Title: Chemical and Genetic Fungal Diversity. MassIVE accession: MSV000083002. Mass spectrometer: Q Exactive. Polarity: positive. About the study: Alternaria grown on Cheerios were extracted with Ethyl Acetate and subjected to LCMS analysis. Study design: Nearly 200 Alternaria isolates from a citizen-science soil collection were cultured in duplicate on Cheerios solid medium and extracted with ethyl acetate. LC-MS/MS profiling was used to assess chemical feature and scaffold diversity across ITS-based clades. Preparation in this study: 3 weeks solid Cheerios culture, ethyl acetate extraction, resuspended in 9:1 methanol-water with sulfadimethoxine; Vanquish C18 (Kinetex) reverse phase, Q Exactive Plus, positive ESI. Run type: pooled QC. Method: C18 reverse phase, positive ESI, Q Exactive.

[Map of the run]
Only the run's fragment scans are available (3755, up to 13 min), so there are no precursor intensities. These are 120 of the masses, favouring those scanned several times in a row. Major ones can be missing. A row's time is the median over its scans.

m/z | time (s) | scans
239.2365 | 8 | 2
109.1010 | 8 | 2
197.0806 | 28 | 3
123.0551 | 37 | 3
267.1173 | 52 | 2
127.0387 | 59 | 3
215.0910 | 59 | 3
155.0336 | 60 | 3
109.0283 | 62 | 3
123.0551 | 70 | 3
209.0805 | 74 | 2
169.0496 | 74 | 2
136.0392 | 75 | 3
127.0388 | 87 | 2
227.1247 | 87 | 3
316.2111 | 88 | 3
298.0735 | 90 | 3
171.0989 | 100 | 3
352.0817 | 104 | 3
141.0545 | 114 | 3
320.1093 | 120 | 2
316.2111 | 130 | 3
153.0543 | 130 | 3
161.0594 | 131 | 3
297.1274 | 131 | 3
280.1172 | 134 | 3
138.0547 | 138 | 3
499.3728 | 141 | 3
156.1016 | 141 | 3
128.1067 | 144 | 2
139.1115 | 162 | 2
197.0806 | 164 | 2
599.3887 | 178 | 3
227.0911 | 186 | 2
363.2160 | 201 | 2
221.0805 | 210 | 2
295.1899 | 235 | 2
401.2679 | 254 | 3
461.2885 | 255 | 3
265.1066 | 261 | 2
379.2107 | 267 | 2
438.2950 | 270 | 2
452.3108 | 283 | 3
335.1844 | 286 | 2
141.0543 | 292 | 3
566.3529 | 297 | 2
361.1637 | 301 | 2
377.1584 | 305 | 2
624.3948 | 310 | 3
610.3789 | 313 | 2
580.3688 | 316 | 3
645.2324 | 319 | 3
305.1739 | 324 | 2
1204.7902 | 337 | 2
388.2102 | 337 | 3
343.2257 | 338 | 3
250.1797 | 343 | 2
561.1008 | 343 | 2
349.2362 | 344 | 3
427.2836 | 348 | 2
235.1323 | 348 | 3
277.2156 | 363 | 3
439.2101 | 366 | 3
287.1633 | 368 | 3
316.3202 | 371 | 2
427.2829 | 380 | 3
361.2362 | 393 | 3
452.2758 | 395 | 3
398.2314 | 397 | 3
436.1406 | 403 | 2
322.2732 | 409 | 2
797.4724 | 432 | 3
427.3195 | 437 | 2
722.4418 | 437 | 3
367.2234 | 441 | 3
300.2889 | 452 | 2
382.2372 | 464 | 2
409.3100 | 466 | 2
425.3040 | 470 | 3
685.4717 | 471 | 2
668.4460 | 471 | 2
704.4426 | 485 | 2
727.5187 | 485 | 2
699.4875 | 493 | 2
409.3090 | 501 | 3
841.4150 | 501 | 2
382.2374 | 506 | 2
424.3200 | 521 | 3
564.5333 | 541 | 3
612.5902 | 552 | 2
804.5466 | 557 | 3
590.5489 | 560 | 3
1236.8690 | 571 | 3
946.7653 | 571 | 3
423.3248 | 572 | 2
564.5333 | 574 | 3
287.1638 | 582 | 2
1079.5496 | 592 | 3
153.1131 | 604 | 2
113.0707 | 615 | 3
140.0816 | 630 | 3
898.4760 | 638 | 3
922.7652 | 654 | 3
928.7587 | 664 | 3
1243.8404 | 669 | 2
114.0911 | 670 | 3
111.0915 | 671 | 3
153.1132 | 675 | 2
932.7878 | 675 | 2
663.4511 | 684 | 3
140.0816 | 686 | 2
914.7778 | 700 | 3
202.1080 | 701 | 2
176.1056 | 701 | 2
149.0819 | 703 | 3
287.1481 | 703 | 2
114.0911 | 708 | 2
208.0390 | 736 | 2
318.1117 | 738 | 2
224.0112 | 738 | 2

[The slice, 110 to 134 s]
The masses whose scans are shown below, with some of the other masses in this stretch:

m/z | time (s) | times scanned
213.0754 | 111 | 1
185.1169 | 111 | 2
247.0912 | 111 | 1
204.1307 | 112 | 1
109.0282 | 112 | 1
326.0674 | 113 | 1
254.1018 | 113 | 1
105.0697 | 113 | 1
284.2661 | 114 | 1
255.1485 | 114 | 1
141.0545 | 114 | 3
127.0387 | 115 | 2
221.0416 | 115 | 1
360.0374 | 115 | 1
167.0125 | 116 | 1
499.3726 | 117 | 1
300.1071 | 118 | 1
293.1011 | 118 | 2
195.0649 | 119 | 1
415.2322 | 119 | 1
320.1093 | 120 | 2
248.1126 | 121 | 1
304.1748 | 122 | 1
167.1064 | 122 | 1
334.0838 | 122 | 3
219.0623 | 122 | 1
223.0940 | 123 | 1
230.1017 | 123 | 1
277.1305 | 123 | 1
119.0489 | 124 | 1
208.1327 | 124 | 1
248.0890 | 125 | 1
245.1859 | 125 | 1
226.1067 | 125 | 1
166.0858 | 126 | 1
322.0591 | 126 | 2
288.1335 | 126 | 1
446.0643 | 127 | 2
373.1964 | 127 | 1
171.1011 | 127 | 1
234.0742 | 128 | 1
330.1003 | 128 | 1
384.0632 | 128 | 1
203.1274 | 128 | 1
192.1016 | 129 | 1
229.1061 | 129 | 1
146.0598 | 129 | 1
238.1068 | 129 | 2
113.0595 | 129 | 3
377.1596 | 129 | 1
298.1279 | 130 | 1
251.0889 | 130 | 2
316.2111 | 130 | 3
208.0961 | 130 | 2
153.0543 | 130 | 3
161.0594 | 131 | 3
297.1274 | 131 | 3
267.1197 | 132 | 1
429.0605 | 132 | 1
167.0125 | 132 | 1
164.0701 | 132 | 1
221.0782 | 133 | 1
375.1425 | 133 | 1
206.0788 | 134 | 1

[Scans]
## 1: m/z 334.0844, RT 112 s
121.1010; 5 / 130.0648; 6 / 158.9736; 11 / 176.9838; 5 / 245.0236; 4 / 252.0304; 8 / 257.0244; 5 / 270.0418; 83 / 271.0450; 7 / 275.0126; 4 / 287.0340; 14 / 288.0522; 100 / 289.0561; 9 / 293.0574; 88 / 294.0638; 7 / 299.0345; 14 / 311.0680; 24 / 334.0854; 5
Fragments with one fitting formula: 130.0648 C9H8N+, 121.1010 C9H13+. No confident formula. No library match.

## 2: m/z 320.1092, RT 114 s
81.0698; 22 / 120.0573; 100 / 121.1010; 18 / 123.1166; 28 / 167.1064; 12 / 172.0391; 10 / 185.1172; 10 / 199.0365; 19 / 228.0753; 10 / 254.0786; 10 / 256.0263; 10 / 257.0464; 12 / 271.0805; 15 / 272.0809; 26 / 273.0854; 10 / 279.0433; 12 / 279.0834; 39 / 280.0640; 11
C14H19NNaO6+; most likely C14H19NO6 as [M+Na]+. No structure assigned. A better scan would help confirm this. (p = 0.73).
Annotated peaks: m/z 279.0834 C12H16NaO6+ | m/z 228.0753 C12H13NaO3+• | m/z 199.0365 C10H8NaO3+ | m/z 185.1172 C10H17O3+ | m/z 172.0391 C10H6NO2+ | m/z 167.1064 C10H15O2+ | m/z 123.1166 C9H15+ | m/z 121.1010 C9H13+ | m/z 120.0573 C8H8O+• | m/z 81.0698 C6H9+

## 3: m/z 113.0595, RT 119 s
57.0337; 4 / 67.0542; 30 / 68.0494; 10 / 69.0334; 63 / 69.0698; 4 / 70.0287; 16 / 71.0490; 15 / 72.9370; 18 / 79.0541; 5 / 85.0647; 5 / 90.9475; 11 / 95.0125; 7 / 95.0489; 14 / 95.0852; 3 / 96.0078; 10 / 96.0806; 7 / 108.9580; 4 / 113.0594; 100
The ion is C6H9O2+. May be an in-source fragment. (p = 1.00).
Annotated peaks: m/z 113.0594 precursor | m/z 95.0489 C6H7O+ | m/z 85.0647 C5H9O+ | m/z 71.0490 C4H7O+ | m/z 69.0698 C5H9+ | m/z 69.0334 C4H5O+ | m/z 67.0542 C5H7+ | m/z 57.0337 C3H5O+

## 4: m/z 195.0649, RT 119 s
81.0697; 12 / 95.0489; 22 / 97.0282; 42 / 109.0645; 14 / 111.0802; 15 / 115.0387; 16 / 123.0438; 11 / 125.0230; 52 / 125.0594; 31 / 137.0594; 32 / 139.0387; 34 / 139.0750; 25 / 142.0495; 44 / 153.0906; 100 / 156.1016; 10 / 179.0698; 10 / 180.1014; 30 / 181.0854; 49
C10H11O4+; most likely C10H10O4 as [M+H]+. No structure assigned. (p = 0.79).
Annotated peaks: m/z 139.0750 C8H11O2+ | m/z 139.0387 C7H7O3+ | m/z 137.0594 C8H9O2+ | m/z 125.0594 C7H9O2+ | m/z 125.0230 C6H5O3+ | m/z 123.0438 C7H7O2+ | m/z 115.0387 C5H7O3+ | m/z 111.0802 C7H11O+ | m/z 109.0645 C7H9O+ | m/z 97.0282 C5H5O2+ | m/z 95.0489 C6H7O+ | m/z 81.0697 C6H9+

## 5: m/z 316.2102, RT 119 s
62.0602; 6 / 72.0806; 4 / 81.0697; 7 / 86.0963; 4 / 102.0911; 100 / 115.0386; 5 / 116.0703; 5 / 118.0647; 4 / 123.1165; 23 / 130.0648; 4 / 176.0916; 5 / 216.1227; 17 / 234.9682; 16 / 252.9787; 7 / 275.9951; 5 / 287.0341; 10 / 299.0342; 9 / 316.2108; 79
Ion formula probably C16H30NO5+. A better scan would help confirm this. (p = 0.62).
Candidates for C16H29NO5 [M+H]+, with the chance of each: COC(=O)CCC(=O)OCCN1C(C)(C)CC(O)CC1(C)C, p=0.11 | something else, p=0.89
Annotated peaks: m/z 316.2108 precursor | m/z 216.1227 C10H18NO4+ | m/z 176.0916 C7H14NO4+ | m/z 130.0648 C9H8N+ | m/z 123.1165 C9H15+ | m/z 118.0647 C8H8N+ | m/z 116.0703 C5H10NO2+ | m/z 115.0386 C5H7O3+ | m/z 102.0911 C5H12NO+ | m/z 86.0963 C5H12N+ | m/z 81.0697 C6H9+ | m/z 62.0602 C2H8NO+

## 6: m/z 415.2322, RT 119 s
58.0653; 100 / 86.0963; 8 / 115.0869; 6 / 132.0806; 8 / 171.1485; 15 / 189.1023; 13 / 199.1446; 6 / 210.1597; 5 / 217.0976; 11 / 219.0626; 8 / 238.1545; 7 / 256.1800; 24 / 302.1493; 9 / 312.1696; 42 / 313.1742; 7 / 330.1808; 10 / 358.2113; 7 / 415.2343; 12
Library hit: Tentoxin; C22H30N4O4; [M+H]+; C(=C1C(=O)NCC(=O)N(C)C(C)C(=O)NC(CC(C)C)C(=O)N1C)c1ccccc1. Regioisomers cannot be ruled out by MS2. (Organic acids and derivatives > Carboxylic acids and derivatives).
Annotated peaks: m/z 415.2343 precursor | m/z 358.2113 C20H28N3O3+ | m/z 330.1808 C18H24N3O3+ | m/z 312.1696 C18H22N3O2+ | m/z 302.1493 C16H20N3O3+ | m/z 256.1800 C16H22N3+ | m/z 238.1545 C12H20N3O2+ | m/z 217.0976 C12H13N2O2+ | m/z 210.1597 C11H20N3O+ | m/z 199.1446 C10H19N2O2+ | m/z 189.1023 C11H13N2O+ | m/z 171.1485 C9H19N2O+ | m/z 132.0806 C9H10N+ | m/z 115.0869 C5H11N2O+ | m/z 86.0963 C5H12N+ | m/z 58.0653 C3H8N+

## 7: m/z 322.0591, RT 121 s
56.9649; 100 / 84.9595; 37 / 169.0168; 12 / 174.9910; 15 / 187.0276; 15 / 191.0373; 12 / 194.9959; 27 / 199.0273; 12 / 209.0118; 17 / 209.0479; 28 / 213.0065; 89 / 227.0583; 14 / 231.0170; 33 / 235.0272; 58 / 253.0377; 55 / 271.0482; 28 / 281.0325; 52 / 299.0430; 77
Reads as calcium adduct ion (CaC13H16NO6+). (p = 0.72)

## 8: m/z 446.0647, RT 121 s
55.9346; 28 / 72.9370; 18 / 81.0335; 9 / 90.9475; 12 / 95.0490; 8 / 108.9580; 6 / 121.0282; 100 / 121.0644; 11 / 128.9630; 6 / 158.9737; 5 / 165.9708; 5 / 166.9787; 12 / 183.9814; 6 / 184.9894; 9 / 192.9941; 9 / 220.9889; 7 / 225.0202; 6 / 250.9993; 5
Fragments with one fitting formula: 121.0644 C8H9O+, 95.0490 C6H7O+, 81.0335 C5H5O+. Formula candidates: C19H16N3O8S+, score 0.12. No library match.

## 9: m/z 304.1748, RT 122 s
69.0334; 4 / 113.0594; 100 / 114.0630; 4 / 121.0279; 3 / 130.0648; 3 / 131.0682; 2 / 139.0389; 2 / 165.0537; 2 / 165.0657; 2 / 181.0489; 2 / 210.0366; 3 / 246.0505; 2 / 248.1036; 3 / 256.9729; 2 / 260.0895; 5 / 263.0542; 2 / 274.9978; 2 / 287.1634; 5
[M+NH4]+ of C14H22O6; a weak lead is C=C(C)C(=O)OCCOCCOCCOC(=O)C(=C)C or something close to it. (p = 0.52).
Candidates for C14H22O6 [M+NH4]+, with the chance of each: C=C(C)C(=O)OCCOCCOCCOC(=O)C(=C)C, p=0.42 | something else, p=0.58
Annotated peaks: m/z 113.0594 C6H9O2+

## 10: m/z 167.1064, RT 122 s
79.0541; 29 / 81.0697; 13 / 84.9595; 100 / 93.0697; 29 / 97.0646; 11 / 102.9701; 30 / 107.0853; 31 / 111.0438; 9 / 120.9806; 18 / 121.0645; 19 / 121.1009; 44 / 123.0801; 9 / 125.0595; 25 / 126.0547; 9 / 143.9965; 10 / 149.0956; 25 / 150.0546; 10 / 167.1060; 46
C10H15O2+; most likely C10H14O2 as [M+H]+. No structure assigned. (p = 0.80).
Annotated peaks: m/z 167.1060 precursor | m/z 149.0956 C10H13O+ | m/z 125.0595 C7H9O2+ | m/z 123.0801 C8H11O+ | m/z 121.1009 C9H13+ | m/z 121.0645 C8H9O+ | m/z 111.0438 C6H7O2+ | m/z 107.0853 C8H11+ | m/z 97.0646 C6H9O+ | m/z 93.0697 C7H9+ | m/z 81.0697 C6H9+ | m/z 79.0541 C6H7+

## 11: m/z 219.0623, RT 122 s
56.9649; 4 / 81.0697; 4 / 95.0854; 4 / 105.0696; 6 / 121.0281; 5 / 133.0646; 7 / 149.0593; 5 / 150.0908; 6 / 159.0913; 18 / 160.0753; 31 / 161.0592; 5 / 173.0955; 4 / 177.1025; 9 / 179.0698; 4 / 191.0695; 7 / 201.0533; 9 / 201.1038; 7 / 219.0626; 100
Fragments with one fitting formula: 105.0696 C8H9+, 95.0854 C7H11+, 81.0697 C6H9+. No confident formula. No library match.

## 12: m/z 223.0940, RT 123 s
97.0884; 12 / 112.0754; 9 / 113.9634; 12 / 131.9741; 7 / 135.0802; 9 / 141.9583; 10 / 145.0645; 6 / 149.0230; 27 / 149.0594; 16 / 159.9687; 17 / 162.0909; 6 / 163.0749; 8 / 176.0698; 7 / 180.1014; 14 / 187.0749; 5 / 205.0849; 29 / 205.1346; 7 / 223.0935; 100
Ion formula probably C10H16NaO4+. A better scan would help confirm this.

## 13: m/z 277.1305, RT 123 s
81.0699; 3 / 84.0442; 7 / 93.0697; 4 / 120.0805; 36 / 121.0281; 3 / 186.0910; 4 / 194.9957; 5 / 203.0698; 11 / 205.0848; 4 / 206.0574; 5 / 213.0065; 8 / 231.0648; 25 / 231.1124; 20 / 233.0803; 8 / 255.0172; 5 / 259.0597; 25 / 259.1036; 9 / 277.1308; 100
C16H18N2NaO+; most likely C16H18N2O as [M+Na]+. No structure assigned. Another ion of the same compound would help confirm this. (p = 0.72).
Annotated peaks: m/z 277.1308 precursor | m/z 233.0803 C14H12NNaO+• | m/z 206.0574 C12H9NNaO+ | m/z 205.0848 C13H12NNa+• | m/z 203.0698 C13H10NNa+• | m/z 186.0910 C12H12NO+ | m/z 120.0805 C8H10N+ | m/z 93.0697 C7H9+ | m/z 84.0442 C4H6NO+ | m/z 81.0699 C6H9+

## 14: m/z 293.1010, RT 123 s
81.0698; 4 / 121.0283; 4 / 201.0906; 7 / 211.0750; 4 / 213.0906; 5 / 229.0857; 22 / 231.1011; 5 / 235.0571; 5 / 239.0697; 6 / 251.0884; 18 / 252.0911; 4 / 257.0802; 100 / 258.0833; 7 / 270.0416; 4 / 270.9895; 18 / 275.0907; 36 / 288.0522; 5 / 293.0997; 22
Tentative: Altenuene (C15H16O6, [M+H]+), COc1cc(O)c2c(c1)C1=CC(O)C(O)CC1(C)OC2=O, or a close isomer. (Benzopyrans).
Annotated peaks: m/z 293.0997 precursor | m/z 275.0907 C15H15O5+ | m/z 257.0802 C15H13O4+ | m/z 239.0697 C15H11O3+ | m/z 231.1011 C14H15O3+ | m/z 229.0857 C14H13O3+ | m/z 213.0906 C14H13O2+

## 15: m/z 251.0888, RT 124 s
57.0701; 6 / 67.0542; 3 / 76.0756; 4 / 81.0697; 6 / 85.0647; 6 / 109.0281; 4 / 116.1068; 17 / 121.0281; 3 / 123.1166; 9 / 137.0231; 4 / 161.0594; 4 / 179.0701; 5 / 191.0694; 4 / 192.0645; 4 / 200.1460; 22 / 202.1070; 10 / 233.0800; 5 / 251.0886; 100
The ion is C11H16NaO5+. A better scan would help confirm this.

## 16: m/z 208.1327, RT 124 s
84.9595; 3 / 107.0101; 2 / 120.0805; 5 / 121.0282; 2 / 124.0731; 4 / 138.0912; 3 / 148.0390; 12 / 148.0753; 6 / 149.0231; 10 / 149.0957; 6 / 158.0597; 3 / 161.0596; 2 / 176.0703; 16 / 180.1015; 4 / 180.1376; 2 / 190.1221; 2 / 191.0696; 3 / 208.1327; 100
The ion is C12H18NO2+. A better scan would help confirm this.

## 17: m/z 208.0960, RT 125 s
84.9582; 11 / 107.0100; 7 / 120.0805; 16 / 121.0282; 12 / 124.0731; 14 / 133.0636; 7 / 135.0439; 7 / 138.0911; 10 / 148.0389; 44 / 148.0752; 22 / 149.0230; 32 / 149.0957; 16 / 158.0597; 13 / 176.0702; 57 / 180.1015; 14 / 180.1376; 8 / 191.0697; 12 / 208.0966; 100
Ion formula probably C11H14NO3+. (p = 0.78).
Annotated peaks: m/z 208.0966 precursor | m/z 191.0697 C11H11O3+ | m/z 180.1015 C10H14NO2+ | m/z 176.0702 C10H10NO2+ | m/z 158.0597 C10H8NO+ | m/z 149.0957 C10H13O+ | m/z 149.0230 C8H5O3+ | m/z 148.0752 C9H10NO+ | m/z 148.0389 C8H6NO2+ | m/z 138.0911 C8H12NO+ | m/z 135.0439 C8H7O2+ | m/z 133.0636 C9H9O+ | m/z 121.0282 C7H5O2+ | m/z 120.0805 C8H10N+

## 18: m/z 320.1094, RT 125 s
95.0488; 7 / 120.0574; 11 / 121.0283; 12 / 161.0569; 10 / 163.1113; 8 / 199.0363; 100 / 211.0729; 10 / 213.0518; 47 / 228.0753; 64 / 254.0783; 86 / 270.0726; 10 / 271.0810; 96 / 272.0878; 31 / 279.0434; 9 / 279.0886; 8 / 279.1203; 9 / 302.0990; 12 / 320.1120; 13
C14H19NNaO6+; most likely C14H19NO6 as [M+Na]+. No structure assigned. (p = 0.80).
Annotated peaks: m/z 320.1120 precursor | m/z 302.0990 C14H17NNaO5+ | m/z 272.0878 C13H15NNaO4+ | m/z 228.0753 C12H13NaO3+• | m/z 213.0518 C11H10NaO3+ | m/z 211.0729 C12H12NaO2+ | m/z 199.0363 C10H8NaO3+ | m/z 163.1113 C11H15O+ | m/z 161.0569 C8H10NaO2+ | m/z 121.0283 C7H5O2+ | m/z 120.0574 C8H8O+• | m/z 95.0488 C6H7O+

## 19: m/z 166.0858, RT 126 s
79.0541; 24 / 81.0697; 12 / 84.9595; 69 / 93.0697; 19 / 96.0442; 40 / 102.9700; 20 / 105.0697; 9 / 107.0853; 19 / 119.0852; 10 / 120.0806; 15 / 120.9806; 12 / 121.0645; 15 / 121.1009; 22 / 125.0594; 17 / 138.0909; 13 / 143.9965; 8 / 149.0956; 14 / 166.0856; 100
The ion is C9H12NO2+. (p = 0.98).
Annotated peaks: m/z 166.0856 precursor | m/z 138.0909 C8H12NO+ | m/z 125.0594 C7H9O2+ | m/z 121.0645 C8H9O+ | m/z 120.0806 C8H10N+ | m/z 107.0853 C8H11+ | m/z 105.0697 C8H9+ | m/z 96.0442 C5H6NO+ | m/z 93.0697 C7H9+ | m/z 81.0697 C6H9+ | m/z 79.0541 C6H7+

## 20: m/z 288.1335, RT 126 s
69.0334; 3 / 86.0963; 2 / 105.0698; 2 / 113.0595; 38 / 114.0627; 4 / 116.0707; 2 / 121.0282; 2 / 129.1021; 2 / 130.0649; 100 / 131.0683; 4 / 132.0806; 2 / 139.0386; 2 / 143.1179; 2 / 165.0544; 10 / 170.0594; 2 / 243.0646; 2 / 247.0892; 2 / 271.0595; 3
Ion formula probably C15H18N3O3+. (p = 0.51).
Annotated peaks: m/z 165.0544 C9H9O3+ | m/z 130.0649 C9H8N+ | m/z 113.0595 C6H9O2+

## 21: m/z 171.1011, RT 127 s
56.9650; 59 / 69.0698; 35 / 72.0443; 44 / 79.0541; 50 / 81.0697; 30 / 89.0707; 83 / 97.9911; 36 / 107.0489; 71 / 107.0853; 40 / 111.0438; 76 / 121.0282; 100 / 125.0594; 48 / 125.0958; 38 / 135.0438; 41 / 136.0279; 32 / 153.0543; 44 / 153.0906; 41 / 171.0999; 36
Precursor loses H2O to 153.0906, CH2O2 to 125.0958, C2H6O to 125.0594, CH2O2 + H2O to 107.0853. Fragments with one fitting formula: 125.0958 C8H13O+, 125.0594 C7H9O2+, 111.0438 C6H7O2+, 107.0853 C8H11+, 81.0697 C6H9+, 79.0541 C6H7+, 69.0698 C5H9+. No confident formula. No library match.

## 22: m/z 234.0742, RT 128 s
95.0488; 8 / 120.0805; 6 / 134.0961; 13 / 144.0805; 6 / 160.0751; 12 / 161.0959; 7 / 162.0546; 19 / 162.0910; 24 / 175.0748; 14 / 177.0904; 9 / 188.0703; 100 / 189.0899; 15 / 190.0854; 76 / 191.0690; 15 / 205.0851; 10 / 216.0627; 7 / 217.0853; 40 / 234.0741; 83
Ion formula probably C10H13NNaO4+. Another ion of the same compound would help confirm this.

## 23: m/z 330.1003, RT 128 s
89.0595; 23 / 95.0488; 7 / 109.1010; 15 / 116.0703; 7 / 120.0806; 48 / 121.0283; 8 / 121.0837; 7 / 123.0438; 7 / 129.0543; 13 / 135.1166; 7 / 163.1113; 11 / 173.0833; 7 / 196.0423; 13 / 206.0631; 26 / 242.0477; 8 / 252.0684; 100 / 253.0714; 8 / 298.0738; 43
C14H20NO6S+; most likely C14H19NO6S as [M+H]+. No structure assigned. A better scan would help confirm this. (p = 0.86).
Annotated peaks: m/z 298.0738 C13H16NO5S+ | m/z 252.0684 C12H14NO3S+ | m/z 242.0477 C10H12NO4S+ | m/z 206.0631 C11H12NOS+ | m/z 196.0423 C9H10NO2S+ | m/z 163.1113 C11H15O+ | m/z 135.1166 C10H15+ | m/z 129.0543 C6H9O3+ | m/z 123.0438 C7H7O2+ | m/z 121.0283 C7H5O2+ | m/z 120.0806 C8H10N+ | m/z 116.0703 C5H10NO2+ | m/z 109.1010 C8H13+ | m/z 95.0488 C6H7O+ | m/z 89.0595 C4H9O2+

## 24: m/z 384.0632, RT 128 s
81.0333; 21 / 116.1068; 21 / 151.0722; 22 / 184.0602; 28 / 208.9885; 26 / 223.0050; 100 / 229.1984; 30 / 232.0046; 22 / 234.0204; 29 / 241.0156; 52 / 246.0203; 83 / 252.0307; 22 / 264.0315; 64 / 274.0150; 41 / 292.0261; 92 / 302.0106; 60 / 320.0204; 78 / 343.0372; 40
Fragments with one fitting formula: 116.1068 C6H14NO+, 81.0333 C5H5O+. No confident formula. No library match.

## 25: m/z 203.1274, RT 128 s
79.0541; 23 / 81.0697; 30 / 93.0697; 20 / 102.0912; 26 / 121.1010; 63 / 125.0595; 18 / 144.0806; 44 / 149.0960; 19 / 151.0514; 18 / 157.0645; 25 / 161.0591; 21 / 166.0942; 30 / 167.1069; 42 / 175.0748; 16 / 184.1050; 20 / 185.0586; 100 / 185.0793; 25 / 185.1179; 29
C10H19O4+; most likely C10H18O4 as [M+H]+. No structure assigned.

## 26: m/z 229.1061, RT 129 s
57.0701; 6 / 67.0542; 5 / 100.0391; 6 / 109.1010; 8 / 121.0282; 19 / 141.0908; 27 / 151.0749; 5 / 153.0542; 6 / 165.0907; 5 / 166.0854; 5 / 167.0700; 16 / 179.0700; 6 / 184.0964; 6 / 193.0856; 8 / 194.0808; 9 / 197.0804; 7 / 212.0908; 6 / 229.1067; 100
Precursor loses CH4O to 197.0804, 2 H2O to 193.0856, CH2O2 + H2O to 165.0907, C6H10O5 to 67.0542. Fragments with one fitting formula: 153.0542 C8H9O3+, 141.0908 C8H13O2+, 109.1010 C8H13+, 67.0542 C5H7+, 57.0701 C4H9+. No confident formula. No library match.

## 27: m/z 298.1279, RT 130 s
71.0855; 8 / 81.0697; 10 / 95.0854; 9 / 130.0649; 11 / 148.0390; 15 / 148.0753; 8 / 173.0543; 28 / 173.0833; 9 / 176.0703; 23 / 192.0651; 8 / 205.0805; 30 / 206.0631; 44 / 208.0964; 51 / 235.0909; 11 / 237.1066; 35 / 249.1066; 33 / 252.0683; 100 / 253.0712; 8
Ion formula probably C14H20NO6+. Some main peaks are unassigned, so the spectrum may be mixed.

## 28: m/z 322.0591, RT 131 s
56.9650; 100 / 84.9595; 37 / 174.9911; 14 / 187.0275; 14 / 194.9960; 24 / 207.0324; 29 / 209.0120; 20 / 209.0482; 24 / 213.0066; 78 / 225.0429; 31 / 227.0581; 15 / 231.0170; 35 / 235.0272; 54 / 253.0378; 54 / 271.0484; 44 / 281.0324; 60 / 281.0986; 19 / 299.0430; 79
Reads as calcium adduct ion (CaC13H16NO6+). (p = 0.72)

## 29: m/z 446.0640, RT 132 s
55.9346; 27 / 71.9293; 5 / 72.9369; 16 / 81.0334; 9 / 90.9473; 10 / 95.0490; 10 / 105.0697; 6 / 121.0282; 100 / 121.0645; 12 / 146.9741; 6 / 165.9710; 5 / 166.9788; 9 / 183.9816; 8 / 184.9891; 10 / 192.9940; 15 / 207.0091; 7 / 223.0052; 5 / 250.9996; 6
Formula candidates: C19H16N3O8S+, score 0.51. If C19H16N3O8S+: assigned product ions: 250.9996 C11H7O5S+, 223.0052 C10H7O4S+, 184.9891 C7H5O4S+, 146.9741 C4H3O4S+, 121.0645 C8H9O+, 121.0282 C7H5O2+, 105.0697 C8H9+, 95.0490 C6H7O+, 81.0334 C5H5O+. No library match.

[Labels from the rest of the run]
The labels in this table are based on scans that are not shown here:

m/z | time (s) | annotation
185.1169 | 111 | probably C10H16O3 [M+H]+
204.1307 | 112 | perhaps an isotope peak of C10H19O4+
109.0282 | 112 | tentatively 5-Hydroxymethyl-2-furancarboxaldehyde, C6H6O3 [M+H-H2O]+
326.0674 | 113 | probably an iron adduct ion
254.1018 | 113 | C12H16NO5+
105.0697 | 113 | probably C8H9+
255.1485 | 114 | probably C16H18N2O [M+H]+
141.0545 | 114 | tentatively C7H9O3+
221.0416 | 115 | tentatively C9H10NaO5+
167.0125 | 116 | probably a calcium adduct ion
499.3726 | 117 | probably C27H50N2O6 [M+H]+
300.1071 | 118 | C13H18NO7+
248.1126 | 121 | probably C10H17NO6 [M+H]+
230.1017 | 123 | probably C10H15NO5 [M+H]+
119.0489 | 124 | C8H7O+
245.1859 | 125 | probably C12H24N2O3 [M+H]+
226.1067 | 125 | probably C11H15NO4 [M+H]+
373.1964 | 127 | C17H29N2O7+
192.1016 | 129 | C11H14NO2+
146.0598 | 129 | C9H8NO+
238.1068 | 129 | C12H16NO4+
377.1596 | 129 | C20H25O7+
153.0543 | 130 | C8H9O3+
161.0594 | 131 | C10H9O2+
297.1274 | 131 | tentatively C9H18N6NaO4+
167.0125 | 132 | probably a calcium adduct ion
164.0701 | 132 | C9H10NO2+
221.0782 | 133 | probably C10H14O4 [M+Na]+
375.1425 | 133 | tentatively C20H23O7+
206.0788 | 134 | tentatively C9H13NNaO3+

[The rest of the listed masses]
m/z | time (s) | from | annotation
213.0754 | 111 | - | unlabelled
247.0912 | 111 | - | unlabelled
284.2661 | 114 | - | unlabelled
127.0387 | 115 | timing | probably [M+H]+ of the molecule that gives 109.0282 (tentatively 5-Hydroxymethyl-2-furancarboxaldehyde)
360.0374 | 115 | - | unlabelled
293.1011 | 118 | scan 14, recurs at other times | tentatively Altenuene or an isomer, C15H16O6 [M+H]+ (perhaps background, or a peak's tail)
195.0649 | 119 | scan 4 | probably C10H10O4 [M+H]+
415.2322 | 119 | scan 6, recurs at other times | putatively Tentoxin or an isomer, C22H30N4O4 [M+H]+ (perhaps background, or a peak's tail)
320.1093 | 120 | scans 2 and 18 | probably C14H19NO6 [M+Na]+
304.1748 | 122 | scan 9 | tentatively C=C(C)C(=O)OCCOCCOCCOC(=O)C(=C)C or an isomer, C14H22O6 [M+NH4]+, usually a lab contaminant
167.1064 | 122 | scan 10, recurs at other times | probably C10H14O2 [M+H]+ (perhaps background, or a peak's tail)
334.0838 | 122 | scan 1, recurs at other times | unlabelled (perhaps background, or a peak's tail)
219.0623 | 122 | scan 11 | unlabelled
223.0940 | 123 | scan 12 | tentatively C10H16NaO4+
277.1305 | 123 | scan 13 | probably C16H18N2O [M+Na]+
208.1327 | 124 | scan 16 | probably C12H18NO2+
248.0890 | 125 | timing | probably [M+Na]+ of the molecule that gives 226.1067 (C11H15NO4)
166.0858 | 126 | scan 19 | C9H12NO2+
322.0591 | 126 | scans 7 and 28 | probably a calcium adduct ion
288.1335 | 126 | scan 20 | tentatively C15H18N3O3+
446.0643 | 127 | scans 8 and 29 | unlabelled
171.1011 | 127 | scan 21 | unlabelled
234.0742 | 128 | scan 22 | tentatively C10H13NNaO4+
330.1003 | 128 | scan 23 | probably C14H19NO6S [M+H]+
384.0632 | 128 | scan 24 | unlabelled
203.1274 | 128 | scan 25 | probably C10H18O4 [M+H]+
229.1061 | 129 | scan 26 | unlabelled
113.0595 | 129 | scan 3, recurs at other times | C6H9O2+ (perhaps background, or a peak's tail)
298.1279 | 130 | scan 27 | tentatively C14H20NO6+ (the spectrum may be mixed)
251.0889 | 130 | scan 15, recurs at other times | probably C11H16NaO5+ (perhaps background, or a peak's tail)
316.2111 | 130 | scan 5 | tentatively C16H30NO5+
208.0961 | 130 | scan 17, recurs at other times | tentatively C11H14NO3+ (perhaps background, or a peak's tail)
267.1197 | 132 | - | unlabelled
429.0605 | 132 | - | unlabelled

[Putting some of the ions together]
- At 112 s, 2 masses probably come from one molecule, tentatively 5-Hydroxymethyl-2-furancarboxaldehyde (C6H6O3): 109.0282 [M+H-H2O]+ and 127.0387 [M+H]+.
- At 125 s, 2 masses probably come from one molecule, C11H15NO4: 226.1067 [M+H]+ and 248.0890 [M+Na]+.